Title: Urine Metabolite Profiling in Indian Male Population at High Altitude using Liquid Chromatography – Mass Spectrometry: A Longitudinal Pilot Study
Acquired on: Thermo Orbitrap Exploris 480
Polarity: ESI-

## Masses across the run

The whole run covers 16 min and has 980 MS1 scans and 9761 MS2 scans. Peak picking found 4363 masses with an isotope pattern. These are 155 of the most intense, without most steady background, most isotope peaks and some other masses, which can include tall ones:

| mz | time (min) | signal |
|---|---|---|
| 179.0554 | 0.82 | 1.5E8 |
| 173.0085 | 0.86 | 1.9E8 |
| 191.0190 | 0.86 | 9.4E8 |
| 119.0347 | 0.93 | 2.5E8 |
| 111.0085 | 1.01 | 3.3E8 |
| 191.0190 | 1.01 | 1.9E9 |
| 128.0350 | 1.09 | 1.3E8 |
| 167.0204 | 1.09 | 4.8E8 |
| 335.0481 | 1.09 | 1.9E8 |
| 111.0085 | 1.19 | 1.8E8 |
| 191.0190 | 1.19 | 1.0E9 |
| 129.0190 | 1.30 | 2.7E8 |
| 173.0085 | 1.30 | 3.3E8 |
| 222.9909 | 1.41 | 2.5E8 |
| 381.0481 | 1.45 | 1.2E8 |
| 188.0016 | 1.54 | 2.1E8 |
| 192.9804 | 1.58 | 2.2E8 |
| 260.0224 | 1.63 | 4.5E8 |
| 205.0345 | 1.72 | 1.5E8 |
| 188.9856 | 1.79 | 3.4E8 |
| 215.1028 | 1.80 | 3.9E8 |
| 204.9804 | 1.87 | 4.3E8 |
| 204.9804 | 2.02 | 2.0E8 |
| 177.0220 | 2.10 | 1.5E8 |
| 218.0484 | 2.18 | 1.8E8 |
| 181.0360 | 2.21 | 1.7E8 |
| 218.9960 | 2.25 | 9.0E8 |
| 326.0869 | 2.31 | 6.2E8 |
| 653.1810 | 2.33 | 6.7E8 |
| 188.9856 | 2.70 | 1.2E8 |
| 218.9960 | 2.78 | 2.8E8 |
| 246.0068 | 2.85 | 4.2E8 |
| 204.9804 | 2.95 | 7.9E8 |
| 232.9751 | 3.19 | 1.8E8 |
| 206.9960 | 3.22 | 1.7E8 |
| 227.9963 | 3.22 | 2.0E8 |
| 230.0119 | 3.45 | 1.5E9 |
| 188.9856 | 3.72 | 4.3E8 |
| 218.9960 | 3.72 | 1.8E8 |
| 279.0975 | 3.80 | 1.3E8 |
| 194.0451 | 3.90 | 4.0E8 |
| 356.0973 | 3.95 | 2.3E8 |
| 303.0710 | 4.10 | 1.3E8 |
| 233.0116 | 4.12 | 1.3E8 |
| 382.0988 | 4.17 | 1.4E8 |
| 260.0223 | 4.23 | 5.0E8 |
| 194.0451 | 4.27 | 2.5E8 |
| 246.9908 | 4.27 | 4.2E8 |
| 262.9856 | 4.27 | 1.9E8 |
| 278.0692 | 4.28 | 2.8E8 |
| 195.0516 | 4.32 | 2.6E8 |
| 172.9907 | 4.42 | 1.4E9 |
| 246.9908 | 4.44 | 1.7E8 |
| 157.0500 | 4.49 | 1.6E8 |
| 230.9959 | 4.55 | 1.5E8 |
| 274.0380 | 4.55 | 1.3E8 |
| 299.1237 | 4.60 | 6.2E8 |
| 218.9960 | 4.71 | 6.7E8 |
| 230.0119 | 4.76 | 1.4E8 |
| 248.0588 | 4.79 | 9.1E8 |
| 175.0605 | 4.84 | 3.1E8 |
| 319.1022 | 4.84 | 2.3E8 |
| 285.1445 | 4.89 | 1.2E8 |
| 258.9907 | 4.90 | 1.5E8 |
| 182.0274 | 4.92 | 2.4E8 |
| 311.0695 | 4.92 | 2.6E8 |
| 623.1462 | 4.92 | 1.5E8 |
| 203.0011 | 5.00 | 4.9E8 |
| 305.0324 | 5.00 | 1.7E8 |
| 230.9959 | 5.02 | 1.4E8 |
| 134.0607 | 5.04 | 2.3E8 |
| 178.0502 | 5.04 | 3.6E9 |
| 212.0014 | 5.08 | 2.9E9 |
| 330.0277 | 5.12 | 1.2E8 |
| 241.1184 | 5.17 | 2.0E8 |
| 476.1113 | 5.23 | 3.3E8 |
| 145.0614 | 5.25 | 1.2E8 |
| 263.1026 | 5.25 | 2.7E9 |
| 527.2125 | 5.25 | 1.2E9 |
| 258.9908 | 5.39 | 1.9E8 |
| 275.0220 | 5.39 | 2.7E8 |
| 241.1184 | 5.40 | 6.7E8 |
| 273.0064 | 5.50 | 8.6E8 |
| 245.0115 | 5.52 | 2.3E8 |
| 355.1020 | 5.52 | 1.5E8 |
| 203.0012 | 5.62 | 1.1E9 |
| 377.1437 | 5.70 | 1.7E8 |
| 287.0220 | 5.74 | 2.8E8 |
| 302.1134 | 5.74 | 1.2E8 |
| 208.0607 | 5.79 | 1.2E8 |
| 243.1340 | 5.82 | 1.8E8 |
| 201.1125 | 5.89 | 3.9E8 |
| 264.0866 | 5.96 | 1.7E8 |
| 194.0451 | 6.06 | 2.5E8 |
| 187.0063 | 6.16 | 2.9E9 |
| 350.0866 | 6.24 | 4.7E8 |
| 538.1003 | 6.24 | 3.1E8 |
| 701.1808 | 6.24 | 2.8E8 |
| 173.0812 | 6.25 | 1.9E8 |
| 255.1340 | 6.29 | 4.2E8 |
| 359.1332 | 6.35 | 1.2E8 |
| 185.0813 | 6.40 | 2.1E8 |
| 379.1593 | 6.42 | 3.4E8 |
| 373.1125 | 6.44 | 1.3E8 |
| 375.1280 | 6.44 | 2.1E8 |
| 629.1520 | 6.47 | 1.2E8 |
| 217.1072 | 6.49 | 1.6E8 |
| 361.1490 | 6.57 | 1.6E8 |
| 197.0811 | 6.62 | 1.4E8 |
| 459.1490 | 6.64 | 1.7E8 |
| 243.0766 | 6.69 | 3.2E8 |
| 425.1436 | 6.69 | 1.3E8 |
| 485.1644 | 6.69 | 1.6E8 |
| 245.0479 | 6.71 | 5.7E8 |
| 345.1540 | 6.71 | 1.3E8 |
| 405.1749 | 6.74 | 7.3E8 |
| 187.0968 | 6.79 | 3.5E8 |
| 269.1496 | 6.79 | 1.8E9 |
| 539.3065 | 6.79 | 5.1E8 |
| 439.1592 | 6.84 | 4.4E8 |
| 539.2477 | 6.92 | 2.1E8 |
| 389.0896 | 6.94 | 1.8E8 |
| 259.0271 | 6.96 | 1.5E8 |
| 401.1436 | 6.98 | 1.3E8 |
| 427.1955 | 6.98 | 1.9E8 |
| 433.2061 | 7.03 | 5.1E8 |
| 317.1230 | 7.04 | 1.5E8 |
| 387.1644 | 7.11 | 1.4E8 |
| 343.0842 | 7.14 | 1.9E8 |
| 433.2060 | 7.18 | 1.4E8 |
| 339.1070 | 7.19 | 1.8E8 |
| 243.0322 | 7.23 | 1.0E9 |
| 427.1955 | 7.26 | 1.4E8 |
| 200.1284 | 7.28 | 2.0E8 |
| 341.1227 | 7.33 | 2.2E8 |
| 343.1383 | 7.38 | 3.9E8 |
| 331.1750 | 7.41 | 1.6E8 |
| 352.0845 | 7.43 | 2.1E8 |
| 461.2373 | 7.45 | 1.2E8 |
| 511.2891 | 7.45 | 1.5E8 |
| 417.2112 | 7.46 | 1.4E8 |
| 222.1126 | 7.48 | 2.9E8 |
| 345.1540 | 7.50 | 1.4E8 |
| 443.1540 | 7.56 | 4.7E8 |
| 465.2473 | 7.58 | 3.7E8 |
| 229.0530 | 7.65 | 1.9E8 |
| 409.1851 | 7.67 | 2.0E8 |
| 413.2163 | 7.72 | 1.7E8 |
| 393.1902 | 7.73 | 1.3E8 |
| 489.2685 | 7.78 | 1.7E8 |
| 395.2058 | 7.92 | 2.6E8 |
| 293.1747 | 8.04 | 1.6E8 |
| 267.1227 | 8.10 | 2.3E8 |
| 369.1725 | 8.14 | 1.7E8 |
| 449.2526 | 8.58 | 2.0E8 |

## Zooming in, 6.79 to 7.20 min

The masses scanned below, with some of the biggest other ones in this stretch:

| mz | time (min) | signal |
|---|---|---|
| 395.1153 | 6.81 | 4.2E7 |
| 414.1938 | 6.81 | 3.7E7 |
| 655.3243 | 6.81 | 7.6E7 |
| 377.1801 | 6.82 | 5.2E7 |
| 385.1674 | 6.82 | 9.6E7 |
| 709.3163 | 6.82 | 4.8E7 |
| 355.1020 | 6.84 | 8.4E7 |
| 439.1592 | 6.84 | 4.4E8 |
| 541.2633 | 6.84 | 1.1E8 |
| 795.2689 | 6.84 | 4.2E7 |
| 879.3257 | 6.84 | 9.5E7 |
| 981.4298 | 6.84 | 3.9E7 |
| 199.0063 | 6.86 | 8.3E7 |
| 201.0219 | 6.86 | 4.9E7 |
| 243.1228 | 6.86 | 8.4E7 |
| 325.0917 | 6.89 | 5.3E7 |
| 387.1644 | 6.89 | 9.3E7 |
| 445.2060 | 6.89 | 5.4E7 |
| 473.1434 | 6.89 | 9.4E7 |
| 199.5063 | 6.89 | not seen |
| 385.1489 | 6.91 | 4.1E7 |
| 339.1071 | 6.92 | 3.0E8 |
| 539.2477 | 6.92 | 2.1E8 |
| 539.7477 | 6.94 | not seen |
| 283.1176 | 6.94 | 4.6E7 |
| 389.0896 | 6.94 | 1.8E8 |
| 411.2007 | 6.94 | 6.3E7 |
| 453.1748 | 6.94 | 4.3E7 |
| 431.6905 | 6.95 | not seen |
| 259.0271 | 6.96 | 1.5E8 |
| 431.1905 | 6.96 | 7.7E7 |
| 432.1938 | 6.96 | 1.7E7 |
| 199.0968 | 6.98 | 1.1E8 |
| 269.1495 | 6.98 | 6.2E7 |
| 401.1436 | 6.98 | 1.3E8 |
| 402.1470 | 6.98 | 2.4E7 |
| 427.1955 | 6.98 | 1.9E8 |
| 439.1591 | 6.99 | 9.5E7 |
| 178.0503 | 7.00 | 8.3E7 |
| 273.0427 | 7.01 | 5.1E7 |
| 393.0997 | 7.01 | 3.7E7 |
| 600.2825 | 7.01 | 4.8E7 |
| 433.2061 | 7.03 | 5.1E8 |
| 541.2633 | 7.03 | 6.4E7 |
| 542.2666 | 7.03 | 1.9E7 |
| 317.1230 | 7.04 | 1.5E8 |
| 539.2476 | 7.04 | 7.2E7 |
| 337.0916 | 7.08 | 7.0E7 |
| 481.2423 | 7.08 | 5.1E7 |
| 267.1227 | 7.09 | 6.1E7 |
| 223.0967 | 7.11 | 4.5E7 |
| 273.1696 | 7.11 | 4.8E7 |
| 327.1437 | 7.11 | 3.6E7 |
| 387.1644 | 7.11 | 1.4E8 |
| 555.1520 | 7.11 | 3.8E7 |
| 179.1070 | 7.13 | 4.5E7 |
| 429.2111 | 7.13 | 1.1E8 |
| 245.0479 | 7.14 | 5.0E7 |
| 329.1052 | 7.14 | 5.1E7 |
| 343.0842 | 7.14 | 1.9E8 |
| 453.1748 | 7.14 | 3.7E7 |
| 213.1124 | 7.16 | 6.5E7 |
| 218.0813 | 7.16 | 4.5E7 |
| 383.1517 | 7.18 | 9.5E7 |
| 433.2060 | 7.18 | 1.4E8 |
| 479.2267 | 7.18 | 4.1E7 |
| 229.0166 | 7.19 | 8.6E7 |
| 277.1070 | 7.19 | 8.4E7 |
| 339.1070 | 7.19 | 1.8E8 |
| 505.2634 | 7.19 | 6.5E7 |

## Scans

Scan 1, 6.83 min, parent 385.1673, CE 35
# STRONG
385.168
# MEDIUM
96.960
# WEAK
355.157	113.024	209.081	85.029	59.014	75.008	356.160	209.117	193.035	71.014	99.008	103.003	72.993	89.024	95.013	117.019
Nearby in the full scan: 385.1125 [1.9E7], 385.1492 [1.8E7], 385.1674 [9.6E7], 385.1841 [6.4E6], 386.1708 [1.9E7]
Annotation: Likely formula C19H30O6S ([M-H]-, ion C19H29O6S-). (p = 0.94).
Assigned peaks:
  385.168 C19H29O6S- (precursor)
  355.157 C18H27O5S-
  209.117 C12H17O3-
  209.081 C11H13O4-
  113.024 C5H5O3-
  103.003 C3H3O4-
  99.008 C4H3O3-
  96.960 HO4S-
  89.024 C3H5O3-
  85.029 C4H5O2-
  75.008 C2H3O3-
  72.993 C2HO3-
  71.014 C3H3O2-
  59.014 C2H3O2-

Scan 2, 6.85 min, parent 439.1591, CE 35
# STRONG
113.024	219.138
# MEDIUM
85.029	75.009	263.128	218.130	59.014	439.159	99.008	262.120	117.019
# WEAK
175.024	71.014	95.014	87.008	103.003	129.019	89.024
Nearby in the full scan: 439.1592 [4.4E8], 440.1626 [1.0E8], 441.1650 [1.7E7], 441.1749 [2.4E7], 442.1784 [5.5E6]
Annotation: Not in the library, but it fragments like alpha-CEHC glucuronide (Cc1c(C)c2c(c(C)c1OC1OC(C(=O)O)C(O)C(O)C1O)CCC(C)(CCC(=O)O)O2) offset by -14.0157 = -CH2. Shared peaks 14, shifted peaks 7. Formula C21H28O10, [M-H]-. Probably one CH2 fewer (demethylated form or lower homolog); the site is not known. The link is tentative.
Assigned peaks:
  439.159 C21H27O10- (precursor)
  263.128 C15H19O4-
  262.120 C15H18O4-•
  219.138 C14H19O2-
  218.130 C14H18O2-•
  175.024 C6H7O6-
  129.019 C5H5O4-
  117.019 C4H5O4-
  113.024 C5H5O3-
  103.003 C3H3O4-
  99.008 C4H3O3-
  95.014 C5H3O2-
  87.008 C3H3O3-
  85.029 C4H5O2-
  75.009 C2H3O3-
  71.014 C3H3O2-
  59.014 C2H3O2-

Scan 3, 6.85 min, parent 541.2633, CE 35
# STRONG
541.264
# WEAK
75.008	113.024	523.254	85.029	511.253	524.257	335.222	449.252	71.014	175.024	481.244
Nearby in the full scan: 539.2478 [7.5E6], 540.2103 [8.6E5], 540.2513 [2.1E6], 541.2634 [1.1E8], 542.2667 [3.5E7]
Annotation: Composition C27H41O11-; not identified further. (p = 1.00).
Assigned peaks:
  541.264 C27H41O11- (precursor)
  523.254 C27H39O10-
  511.253 C26H39O10-
  481.244 C25H37O9-
  449.252 C25H37O7-
  335.222 C20H31O4-
  175.024 C6H7O6-
  113.024 C5H5O3-
  85.029 C4H5O2-
  75.008 C2H3O3-
  71.014 C3H3O2-

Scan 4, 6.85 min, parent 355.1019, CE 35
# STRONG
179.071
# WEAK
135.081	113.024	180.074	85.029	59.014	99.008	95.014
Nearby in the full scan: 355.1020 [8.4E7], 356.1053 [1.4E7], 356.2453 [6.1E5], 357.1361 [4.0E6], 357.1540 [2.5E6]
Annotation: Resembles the [M-H]- spectrum of 4-Methylumbelliferyl glucuronide (Cc1cc(=O)oc2cc(OC3OC(C(=O)O)C(O)C(O)C3O)ccc12, m/z 351.0722); the precursor differs by +H4. (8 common, 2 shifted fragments) That gives C16H20O9 ([M-H]-). Probably four more hydrogens; the site is not known. The scaffold is a hypothesis.
Assigned peaks:
  179.071 C10H11O3-
  135.081 C9H11O-
  113.024 C5H5O3-
  99.008 C4H3O3-
  95.014 C5H3O2-
  85.029 C4H5O2-
  59.014 C2H3O2-

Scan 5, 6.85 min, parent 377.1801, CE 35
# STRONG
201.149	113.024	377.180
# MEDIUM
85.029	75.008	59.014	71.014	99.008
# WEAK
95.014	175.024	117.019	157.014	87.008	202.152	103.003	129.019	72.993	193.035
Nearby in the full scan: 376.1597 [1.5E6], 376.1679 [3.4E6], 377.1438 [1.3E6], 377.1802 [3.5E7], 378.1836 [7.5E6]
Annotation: Likely formula C17H30O9 ([M-H]-, ion C17H29O9-). (p = 1.00).
Assigned peaks:
  377.180 C17H29O9- (precursor)
  201.149 C11H21O3-
  193.035 C6H9O7-
  175.024 C6H7O6-
  157.014 C6H5O5-
  129.019 C5H5O4-
  117.019 C4H5O4-
  113.024 C5H5O3-
  103.003 C3H3O4-
  99.008 C4H3O3-
  95.014 C5H3O2-
  87.008 C3H3O3-
  85.029 C4H5O2-
  75.008 C2H3O3-
  72.993 C2HO3-
  71.014 C3H3O2-
  59.014 C2H3O2-

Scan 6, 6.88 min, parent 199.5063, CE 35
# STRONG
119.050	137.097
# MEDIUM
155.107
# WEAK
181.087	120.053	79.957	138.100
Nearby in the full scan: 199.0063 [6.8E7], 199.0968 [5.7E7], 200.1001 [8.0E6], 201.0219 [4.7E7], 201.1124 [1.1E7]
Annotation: Unassigned.

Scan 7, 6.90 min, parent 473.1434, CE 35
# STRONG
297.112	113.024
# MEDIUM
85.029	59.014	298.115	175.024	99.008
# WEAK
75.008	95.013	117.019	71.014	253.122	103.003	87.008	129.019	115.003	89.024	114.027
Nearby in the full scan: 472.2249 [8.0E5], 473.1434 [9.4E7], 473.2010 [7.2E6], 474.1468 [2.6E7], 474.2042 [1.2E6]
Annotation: Likely formula C24H26O10 ([M-H]-, ion C24H25O10-). (p = 0.99).
Assigned peaks:
  297.112 C18H17O4-
  253.122 C17H17O2-
  175.024 C6H7O6-
  129.019 C5H5O4-
  117.019 C4H5O4-
  115.003 C4H3O4-
  113.024 C5H5O3-
  103.003 C3H3O4-
  99.008 C4H3O3-
  95.013 C5H3O2-
  89.024 C3H5O3-
  87.008 C3H3O3-
  85.029 C4H5O2-
  75.008 C2H3O3-
  71.014 C3H3O2-
  59.014 C2H3O2-
Ranked candidates for C24H26O10 [M-H]-:
  Enterolactone 3''-glucuronide, O=C1OCC(Cc2cccc(OC3OC(C(=O)O)C(O)C(O)C3O)c2)C1Cc1cccc(O)c1 41%
  Enterolactone 3'-glucuronide, O=C1OCC(Cc2cccc(O)c2)C1Cc1cccc(OC2OC(C(=O)O)C(O)C(O)C2O)c1 17%
  none of these 42%

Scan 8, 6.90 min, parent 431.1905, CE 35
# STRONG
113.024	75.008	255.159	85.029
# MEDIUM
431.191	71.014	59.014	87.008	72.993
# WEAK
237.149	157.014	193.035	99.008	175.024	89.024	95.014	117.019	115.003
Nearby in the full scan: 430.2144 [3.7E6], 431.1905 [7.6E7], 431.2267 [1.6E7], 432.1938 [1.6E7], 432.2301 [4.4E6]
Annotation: Likely formula C20H32O10 ([M-H]-, ion C20H31O10-). (p = 0.99).
Assigned peaks:
  431.191 C20H31O10- (precursor)
  255.159 C14H23O4-
  237.149 C14H21O3-
  193.035 C6H9O7-
  175.024 C6H7O6-
  157.014 C6H5O5-
  117.019 C4H5O4-
  115.003 C4H3O4-
  113.024 C5H5O3-
  99.008 C4H3O3-
  95.014 C5H3O2-
  89.024 C3H5O3-
  87.008 C3H3O3-
  85.029 C4H5O2-
  75.008 C2H3O3-
  72.993 C2HO3-
  71.014 C3H3O2-
  59.014 C2H3O2-

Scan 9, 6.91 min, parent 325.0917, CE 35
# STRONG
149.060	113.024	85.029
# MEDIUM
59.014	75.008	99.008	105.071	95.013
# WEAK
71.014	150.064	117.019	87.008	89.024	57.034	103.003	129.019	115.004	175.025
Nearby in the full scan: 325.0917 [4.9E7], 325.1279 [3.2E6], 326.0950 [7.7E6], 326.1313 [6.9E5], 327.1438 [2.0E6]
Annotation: Likely formula C15H18O8 ([M-H]-, ion C15H17O8-). (p = 0.99). Likely class: Organooxygen compounds.
Assigned peaks:
  149.060 C9H9O2-
  129.019 C5H5O4-
  117.019 C4H5O4-
  113.024 C5H5O3-
  105.071 C8H9-
  103.003 C3H3O4-
  99.008 C4H3O3-
  95.013 C5H3O2-
  89.024 C3H5O3-
  87.008 C3H3O3-
  85.029 C4H5O2-
  75.008 C2H3O3-
  71.014 C3H3O2-
  59.014 C2H3O2-
  57.034 C3H5O-

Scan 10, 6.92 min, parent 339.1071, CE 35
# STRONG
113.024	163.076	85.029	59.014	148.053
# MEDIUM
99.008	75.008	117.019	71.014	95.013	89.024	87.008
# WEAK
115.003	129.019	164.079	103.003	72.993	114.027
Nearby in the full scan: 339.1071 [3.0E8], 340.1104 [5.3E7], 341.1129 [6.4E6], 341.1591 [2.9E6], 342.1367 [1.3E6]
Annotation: Likely formula C16H20O8 ([M-H]-, ion C16H19O8-). (p = 0.99). Likely class: Organooxygen compounds.
Assigned peaks:
  163.076 C10H11O2-
  148.053 C9H8O2-•
  129.019 C5H5O4-
  117.019 C4H5O4-
  115.003 C4H3O4-
  113.024 C5H5O3-
  103.003 C3H3O4-
  99.008 C4H3O3-
  95.013 C5H3O2-
  89.024 C3H5O3-
  87.008 C3H3O3-
  85.029 C4H5O2-
  75.008 C2H3O3-
  72.993 C2HO3-
  71.014 C3H3O2-
  59.014 C2H3O2-

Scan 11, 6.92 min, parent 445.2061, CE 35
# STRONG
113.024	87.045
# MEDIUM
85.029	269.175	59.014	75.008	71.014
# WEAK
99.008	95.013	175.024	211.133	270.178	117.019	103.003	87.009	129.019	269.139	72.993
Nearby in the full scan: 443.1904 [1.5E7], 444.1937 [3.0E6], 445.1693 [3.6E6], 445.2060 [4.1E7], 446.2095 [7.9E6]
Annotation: Likely formula C21H34O10 ([M-H]-, ion C21H33O10-). (p = 0.99).
Assigned peaks:
  269.175 C15H25O4-
  269.139 C14H21O5-
  211.133 C12H19O3-
  175.024 C6H7O6-
  129.019 C5H5O4-
  117.019 C4H5O4-
  113.024 C5H5O3-
  103.003 C3H3O4-
  99.008 C4H3O3-
  95.013 C5H3O2-
  87.045 C4H7O2-
  87.009 C3H3O3-
  85.029 C4H5O2-
  75.008 C2H3O3-
  72.993 C2HO3-
  71.014 C3H3O2-
  59.014 C2H3O2-

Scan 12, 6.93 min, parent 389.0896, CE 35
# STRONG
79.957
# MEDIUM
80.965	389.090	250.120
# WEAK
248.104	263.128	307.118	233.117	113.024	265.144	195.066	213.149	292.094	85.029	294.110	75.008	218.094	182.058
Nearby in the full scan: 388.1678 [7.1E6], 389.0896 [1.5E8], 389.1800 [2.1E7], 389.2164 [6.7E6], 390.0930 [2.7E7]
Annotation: Likely formula C16H22O9S ([M-H]-, ion C16H21O9S-). (p = 0.96).
Assigned peaks:
  389.090 C16H21O9S- (precursor)
  307.118 C16H19O6-
  265.144 C15H21O4-
  263.128 C15H19O4-
  250.120 C14H18O4-•
  248.104 C14H16O4-•
  233.117 C14H17O3-
  195.066 C10H11O4-
  113.024 C5H5O3-
  85.029 C4H5O2-
  80.965 HO3S-
  75.008 C2H3O3-

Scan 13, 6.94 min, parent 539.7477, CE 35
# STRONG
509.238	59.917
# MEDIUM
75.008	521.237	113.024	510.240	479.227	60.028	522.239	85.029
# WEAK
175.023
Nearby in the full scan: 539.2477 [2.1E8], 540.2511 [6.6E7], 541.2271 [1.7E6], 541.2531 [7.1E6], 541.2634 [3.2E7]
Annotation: By mass alone: 113.024 C5H5O3-, 85.029 C4H5O2-, 75.008 C2H3O3-. Possible markers: 113.024 (hexuronic acid or hexose fragment).

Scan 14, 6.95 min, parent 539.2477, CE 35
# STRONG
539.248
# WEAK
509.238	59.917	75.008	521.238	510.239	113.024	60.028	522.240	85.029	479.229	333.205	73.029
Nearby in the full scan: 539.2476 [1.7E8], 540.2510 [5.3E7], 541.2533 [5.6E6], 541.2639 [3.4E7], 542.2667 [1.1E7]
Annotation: Composition C27H39O11-; not identified further. (p = 0.98). Likely class: Steroids and steroid derivatives.
Assigned peaks:
  539.248 C27H39O11- (precursor)
  521.238 C27H37O10-
  509.238 C26H37O10-
  333.205 C20H29O4-
  113.024 C5H5O3-
  85.029 C4H5O2-
  75.008 C2H3O3-
  73.029 C3H5O2-

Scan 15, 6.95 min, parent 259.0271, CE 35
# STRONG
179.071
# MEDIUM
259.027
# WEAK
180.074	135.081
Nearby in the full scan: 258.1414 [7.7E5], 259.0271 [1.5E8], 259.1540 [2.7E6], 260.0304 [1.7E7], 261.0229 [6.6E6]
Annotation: Likely formula C10H12O6S ([M-H]-, ion C10H11O6S-). (p = 1.00).
Assigned peaks:
  259.027 C10H11O6S- (precursor)
  179.071 C10H11O3-

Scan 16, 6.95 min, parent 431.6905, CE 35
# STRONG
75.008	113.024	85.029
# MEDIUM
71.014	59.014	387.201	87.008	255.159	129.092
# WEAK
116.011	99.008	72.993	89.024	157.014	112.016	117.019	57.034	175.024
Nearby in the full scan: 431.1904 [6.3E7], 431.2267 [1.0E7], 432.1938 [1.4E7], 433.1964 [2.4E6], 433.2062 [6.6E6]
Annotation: By mass alone: 157.014 C6H5O5-, 129.092 C7H13O2-, 117.019 C4H5O4-, 113.024 C5H5O3-, 99.008 C4H3O3-, 89.024 C3H5O3-, 87.008 C3H3O3-, 85.029 C4H5O2-, 75.008 C2H3O3-, 72.993 C2HO3-, 71.014 C3H3O2-, 59.014 C2H3O2-, 57.034 C3H5O-. Possible markers: 113.024 (hexuronic acid or hexose fragment).

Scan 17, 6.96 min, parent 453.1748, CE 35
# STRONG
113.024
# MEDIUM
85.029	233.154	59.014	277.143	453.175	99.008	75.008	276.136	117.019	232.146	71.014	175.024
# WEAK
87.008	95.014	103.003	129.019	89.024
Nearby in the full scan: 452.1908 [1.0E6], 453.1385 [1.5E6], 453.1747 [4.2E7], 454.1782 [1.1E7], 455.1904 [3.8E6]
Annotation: alpha-CEHC glucuronide, C22H30O10, [M-H]-, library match (level 2). SMILES C1(O)C(Oc2c(C)c(C)c3c(c2C)CCC(C)(CCC(=O)O)O3)OC(C(=O)O)C(O)C1O A positional isomer or stereoisomer could give the same spectrum.
Assigned peaks:
  453.175 C22H29O10- (precursor)
  277.143 C16H21O4-
  276.136 C16H20O4-•
  233.154 C15H21O2-
  232.146 C15H20O2-•
  175.024 C6H7O6-
  129.019 C5H5O4-
  117.019 C4H5O4-
  113.024 C5H5O3-
  103.003 C3H3O4-
  99.008 C4H3O3-
  95.014 C5H3O2-
  87.008 C3H3O3-
  85.029 C4H5O2-
  75.008 C2H3O3-
  71.014 C3H3O2-
  59.014 C2H3O2-

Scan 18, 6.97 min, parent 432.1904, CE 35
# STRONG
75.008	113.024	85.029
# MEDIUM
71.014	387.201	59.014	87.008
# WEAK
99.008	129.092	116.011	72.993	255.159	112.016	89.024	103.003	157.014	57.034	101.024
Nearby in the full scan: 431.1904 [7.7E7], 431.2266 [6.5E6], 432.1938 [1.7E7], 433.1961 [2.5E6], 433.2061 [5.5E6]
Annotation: Candidate ion formulas, none certain: C16H36NO8P2-, score 0.40. By mass alone: 157.014 C6H5O5-, 129.092 C7H13O2-, 113.024 C5H5O3-, 103.003 C3H3O4-, 101.024 C4H5O3-, 99.008 C4H3O3-, 89.024 C3H5O3-, 87.008 C3H3O3-, 85.029 C4H5O2-, 75.008 C2H3O3-, 72.993 C2HO3-, 71.014 C3H3O2-, 59.014 C2H3O2-, 57.034 C3H5O-. Possible markers: 113.024 (hexuronic acid or hexose fragment).

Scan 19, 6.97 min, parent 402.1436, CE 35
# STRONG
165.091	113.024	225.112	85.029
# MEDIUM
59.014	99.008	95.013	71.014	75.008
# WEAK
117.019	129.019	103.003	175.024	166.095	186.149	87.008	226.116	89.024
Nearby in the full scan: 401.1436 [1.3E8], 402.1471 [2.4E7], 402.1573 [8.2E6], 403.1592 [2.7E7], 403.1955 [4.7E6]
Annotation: By mass alone: 165.091 C10H13O2-, 129.019 C5H5O4-, 117.019 C4H5O4-, 113.024 C5H5O3-, 103.003 C3H3O4-, 99.008 C4H3O3-, 95.013 C5H3O2-, 89.024 C3H5O3-, 87.008 C3H3O3-, 85.029 C4H5O2-, 75.008 C2H3O3-, 71.014 C3H3O2-, 59.014 C2H3O2-. Possible markers: 113.024 (hexuronic acid or hexose fragment).

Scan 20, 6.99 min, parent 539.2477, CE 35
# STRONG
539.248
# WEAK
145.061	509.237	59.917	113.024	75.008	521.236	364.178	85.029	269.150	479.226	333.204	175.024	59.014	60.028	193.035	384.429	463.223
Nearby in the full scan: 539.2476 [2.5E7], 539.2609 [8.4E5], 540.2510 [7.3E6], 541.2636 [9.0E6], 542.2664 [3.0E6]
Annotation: Composition C27H39O11-; not identified further. (p = 0.95). Likely class: Steroids and steroid derivatives.
Assigned peaks:
  539.248 C27H39O11- (precursor)
  521.236 C27H37O10-
  509.237 C26H37O10-
  479.226 C25H35O9-
  193.035 C6H9O7-
  175.024 C6H7O6-
  113.024 C5H5O3-
  85.029 C4H5O2-
  75.008 C2H3O3-
  59.014 C2H3O2-

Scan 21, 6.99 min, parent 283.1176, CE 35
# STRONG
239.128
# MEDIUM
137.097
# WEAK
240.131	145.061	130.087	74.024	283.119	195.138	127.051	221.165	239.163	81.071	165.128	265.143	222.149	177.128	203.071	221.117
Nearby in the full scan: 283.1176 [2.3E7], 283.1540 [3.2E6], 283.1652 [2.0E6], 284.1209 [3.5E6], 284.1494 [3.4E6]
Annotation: Ion formula probably C14H19O6-. This ion alone may not settle the call. (p = 0.62).
Assigned peaks:
  283.119 C14H19O6- (precursor)
  239.128 C13H19O4-
  195.138 C12H19O2-
  165.128 C11H17O-
  137.097 C9H13O-
  81.071 C6H9-

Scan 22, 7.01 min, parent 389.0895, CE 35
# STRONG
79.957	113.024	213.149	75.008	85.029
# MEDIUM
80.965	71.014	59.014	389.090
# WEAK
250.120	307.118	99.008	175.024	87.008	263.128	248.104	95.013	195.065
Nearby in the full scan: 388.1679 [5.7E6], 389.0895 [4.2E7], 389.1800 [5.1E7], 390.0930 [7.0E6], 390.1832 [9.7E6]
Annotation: Likely formula C15H20O7S ([M+HCOO]-, ion C16H21O9S-). This ion alone may not settle the call. (p = 0.88) The spectrum may be mixed.
Assigned peaks:
  389.090 C16H21O9S- (precursor)
  307.118 C16H19O6-
  263.128 C15H19O4-
  250.120 C14H18O4-•
  248.104 C14H16O4-•
  195.065 C10H11O4-
  175.024 C6H7O6-
  113.024 C5H5O3-
  99.008 C4H3O3-
  95.013 C5H3O2-
  87.008 C3H3O3-
  85.029 C4H5O2-
  80.965 HO3S-
  75.008 C2H3O3-
  71.014 C3H3O2-
  59.014 C2H3O2-

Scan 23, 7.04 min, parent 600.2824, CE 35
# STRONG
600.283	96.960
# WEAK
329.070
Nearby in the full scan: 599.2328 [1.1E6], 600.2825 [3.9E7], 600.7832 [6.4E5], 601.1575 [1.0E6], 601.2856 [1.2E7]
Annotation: Candidate ion formulas, none certain: C29H46NO10S-, score 0.33.

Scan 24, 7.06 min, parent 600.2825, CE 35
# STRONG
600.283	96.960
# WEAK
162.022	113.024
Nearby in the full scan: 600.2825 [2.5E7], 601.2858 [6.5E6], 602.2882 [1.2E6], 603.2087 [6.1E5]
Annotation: Candidate ion formulas, none certain: C29H46NO10S-, score 0.35.

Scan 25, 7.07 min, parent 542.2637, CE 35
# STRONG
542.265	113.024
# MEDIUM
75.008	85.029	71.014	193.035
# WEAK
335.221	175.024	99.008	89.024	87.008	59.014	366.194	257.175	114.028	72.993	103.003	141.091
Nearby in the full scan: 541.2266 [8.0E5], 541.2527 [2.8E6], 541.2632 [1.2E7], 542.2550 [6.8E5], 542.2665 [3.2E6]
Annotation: By mass alone: 141.091 C8H13O2-, 113.024 C5H5O3-, 103.003 C3H3O4-, 99.008 C4H3O3-, 89.024 C3H5O3-, 87.008 C3H3O3-, 85.029 C4H5O2-, 75.008 C2H3O3-, 72.993 C2HO3-, 71.014 C3H3O2-, 59.014 C2H3O2-. Possible markers: 113.024 (hexuronic acid or hexose fragment).

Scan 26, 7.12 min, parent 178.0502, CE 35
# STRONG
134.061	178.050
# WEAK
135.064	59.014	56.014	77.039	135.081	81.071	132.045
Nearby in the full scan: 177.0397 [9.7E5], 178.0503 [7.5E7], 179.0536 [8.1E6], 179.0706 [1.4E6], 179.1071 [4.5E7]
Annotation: Composition C9H8NO3-; not identified further. (p = 1.00).
Assigned peaks:
  178.050 C9H8NO3- (precursor)
  134.061 C8H8NO-
  59.014 C2H3O2-
  56.014 C2H2NO-

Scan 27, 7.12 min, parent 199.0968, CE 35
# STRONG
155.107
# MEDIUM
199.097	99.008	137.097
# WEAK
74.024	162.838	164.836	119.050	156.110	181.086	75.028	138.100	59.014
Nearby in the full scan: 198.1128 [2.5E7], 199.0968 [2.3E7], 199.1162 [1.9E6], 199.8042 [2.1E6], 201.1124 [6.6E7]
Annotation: Composition C10H15O4-; not identified further. (p = 1.00).
Assigned peaks:
  199.097 C10H15O4- (precursor)
  181.086 C10H13O3-
  155.107 C9H15O2-
  137.097 C9H13O-
  119.050 C8H7O-
  99.008 C4H3O3-

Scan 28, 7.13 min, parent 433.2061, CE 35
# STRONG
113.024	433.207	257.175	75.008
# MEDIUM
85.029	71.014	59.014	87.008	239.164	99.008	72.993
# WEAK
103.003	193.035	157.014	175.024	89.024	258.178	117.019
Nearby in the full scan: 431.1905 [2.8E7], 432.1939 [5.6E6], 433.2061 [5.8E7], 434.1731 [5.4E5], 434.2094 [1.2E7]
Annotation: Composition C20H33O10-; not identified further. (p = 1.00).
Assigned peaks:
  433.207 C20H33O10- (precursor)
  257.175 C14H25O4-
  239.164 C14H23O3-
  193.035 C6H9O7-
  175.024 C6H7O6-
  157.014 C6H5O5-
  117.019 C4H5O4-
  113.024 C5H5O3-
  103.003 C3H3O4-
  99.008 C4H3O3-
  89.024 C3H5O3-
  87.008 C3H3O3-
  85.029 C4H5O2-
  75.008 C2H3O3-
  72.993 C2HO3-
  71.014 C3H3O2-
  59.014 C2H3O2-

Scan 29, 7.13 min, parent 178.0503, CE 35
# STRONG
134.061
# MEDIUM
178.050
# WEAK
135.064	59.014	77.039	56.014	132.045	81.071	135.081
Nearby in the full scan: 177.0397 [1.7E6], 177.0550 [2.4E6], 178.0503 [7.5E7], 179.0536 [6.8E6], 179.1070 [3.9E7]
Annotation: Composition C9H8NO3-; not identified further. (p = 1.00).
Assigned peaks:
  178.050 C9H8NO3- (precursor)
  134.061 C8H8NO-
  77.039 C6H5-
  59.014 C2H3O2-
  56.014 C2H2NO-

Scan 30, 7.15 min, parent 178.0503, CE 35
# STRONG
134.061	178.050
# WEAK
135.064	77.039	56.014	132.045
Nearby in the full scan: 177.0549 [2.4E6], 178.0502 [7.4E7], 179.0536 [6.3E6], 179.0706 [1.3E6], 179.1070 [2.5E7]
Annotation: Composition C9H8NO3-; not identified further. (p = 1.00).
Assigned peaks:
  178.050 C9H8NO3- (precursor)
  134.061 C8H8NO-

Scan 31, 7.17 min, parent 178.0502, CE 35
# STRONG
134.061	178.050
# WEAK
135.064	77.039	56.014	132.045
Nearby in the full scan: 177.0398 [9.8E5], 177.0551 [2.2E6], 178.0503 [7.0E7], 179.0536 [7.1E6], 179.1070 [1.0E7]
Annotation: Composition C9H8NO3-; not identified further. (p = 1.00).
Assigned peaks:
  178.050 C9H8NO3- (precursor)
  134.061 C8H8NO-
  77.039 C6H5-
  56.014 C2H2NO-

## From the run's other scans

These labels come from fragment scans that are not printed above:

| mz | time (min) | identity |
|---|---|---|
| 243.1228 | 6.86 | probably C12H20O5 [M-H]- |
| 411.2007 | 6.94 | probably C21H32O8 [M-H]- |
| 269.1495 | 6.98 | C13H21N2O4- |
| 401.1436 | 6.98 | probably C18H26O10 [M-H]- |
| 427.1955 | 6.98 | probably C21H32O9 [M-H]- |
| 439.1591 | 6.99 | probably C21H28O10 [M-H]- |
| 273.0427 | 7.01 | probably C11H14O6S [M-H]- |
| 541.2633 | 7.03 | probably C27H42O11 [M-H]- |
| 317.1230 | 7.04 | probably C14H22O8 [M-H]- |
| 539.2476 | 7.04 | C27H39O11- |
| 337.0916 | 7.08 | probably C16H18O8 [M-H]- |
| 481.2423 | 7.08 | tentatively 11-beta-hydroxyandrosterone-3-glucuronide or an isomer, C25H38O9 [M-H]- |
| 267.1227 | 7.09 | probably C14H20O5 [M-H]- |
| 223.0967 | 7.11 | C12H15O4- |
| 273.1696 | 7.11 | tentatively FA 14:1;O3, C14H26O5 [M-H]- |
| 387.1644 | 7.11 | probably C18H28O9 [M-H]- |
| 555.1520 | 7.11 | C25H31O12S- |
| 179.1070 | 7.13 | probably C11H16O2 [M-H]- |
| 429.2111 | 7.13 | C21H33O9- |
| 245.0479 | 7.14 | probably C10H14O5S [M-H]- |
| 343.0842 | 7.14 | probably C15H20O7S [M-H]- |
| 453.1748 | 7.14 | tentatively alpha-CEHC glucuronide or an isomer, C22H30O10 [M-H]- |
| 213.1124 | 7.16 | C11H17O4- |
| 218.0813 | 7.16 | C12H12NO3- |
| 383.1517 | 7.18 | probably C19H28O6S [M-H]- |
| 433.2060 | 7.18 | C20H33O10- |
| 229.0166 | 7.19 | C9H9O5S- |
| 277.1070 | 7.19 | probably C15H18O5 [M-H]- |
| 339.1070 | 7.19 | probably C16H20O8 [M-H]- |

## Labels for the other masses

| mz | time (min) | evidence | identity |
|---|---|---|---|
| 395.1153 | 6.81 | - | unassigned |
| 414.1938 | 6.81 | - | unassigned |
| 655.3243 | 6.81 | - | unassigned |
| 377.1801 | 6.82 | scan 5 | probably C17H30O9 [M-H]- |
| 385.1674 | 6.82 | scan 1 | probably C19H30O6S [M-H]- |
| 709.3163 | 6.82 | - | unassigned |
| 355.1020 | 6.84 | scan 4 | probably C16H20O9 [M-H]- |
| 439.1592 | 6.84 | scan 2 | probably C21H28O10 [M-H]- |
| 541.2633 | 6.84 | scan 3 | C27H41O11- |
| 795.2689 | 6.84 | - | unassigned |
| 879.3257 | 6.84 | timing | probably [2M-H]- of the molecule that gives 439.1592 (C21H28O10) |
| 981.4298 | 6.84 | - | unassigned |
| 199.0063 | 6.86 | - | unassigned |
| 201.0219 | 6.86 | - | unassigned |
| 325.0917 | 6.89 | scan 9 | probably C15H18O8 [M-H]- |
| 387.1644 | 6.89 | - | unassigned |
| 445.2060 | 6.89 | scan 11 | probably C21H34O10 [M-H]- |
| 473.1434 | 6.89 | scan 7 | probably C24H26O10 [M-H]- |
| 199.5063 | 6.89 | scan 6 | unassigned |
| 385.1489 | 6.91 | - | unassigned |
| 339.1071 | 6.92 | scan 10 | probably C16H20O8 [M-H]- |
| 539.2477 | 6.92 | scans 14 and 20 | C27H39O11- |
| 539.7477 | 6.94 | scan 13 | unassigned |
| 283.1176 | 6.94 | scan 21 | tentatively C14H19O6- |
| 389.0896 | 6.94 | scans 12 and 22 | probably C16H22O9S [M-H]- |
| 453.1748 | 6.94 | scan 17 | putatively alpha-CEHC glucuronide or an isomer, C22H30O10 [M-H]- |
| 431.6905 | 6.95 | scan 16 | unassigned |
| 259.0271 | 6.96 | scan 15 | probably C10H12O6S [M-H]- |
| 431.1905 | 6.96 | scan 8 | probably C20H32O10 [M-H]- |
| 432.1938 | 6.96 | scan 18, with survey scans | probably an isotope peak of 431.1905 |
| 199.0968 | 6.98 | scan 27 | C10H15O4- |
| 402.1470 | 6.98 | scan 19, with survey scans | probably an isotope peak of 401.1436 |
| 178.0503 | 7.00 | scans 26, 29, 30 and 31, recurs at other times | C9H8NO3- (perhaps background, or a peak's tail) |
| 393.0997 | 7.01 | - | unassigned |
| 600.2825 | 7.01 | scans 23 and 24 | unassigned |
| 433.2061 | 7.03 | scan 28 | C20H33O10- |
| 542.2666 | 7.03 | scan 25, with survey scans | probably an isotope peak of 541.2633 |
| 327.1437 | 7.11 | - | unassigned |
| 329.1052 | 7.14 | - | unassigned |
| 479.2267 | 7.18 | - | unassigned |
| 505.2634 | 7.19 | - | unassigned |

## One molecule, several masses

- At 6.84 min, 2 masses probably come from one molecule, C21H28O10: 439.1592 [M-H]- and 879.3257 [2M-H]-.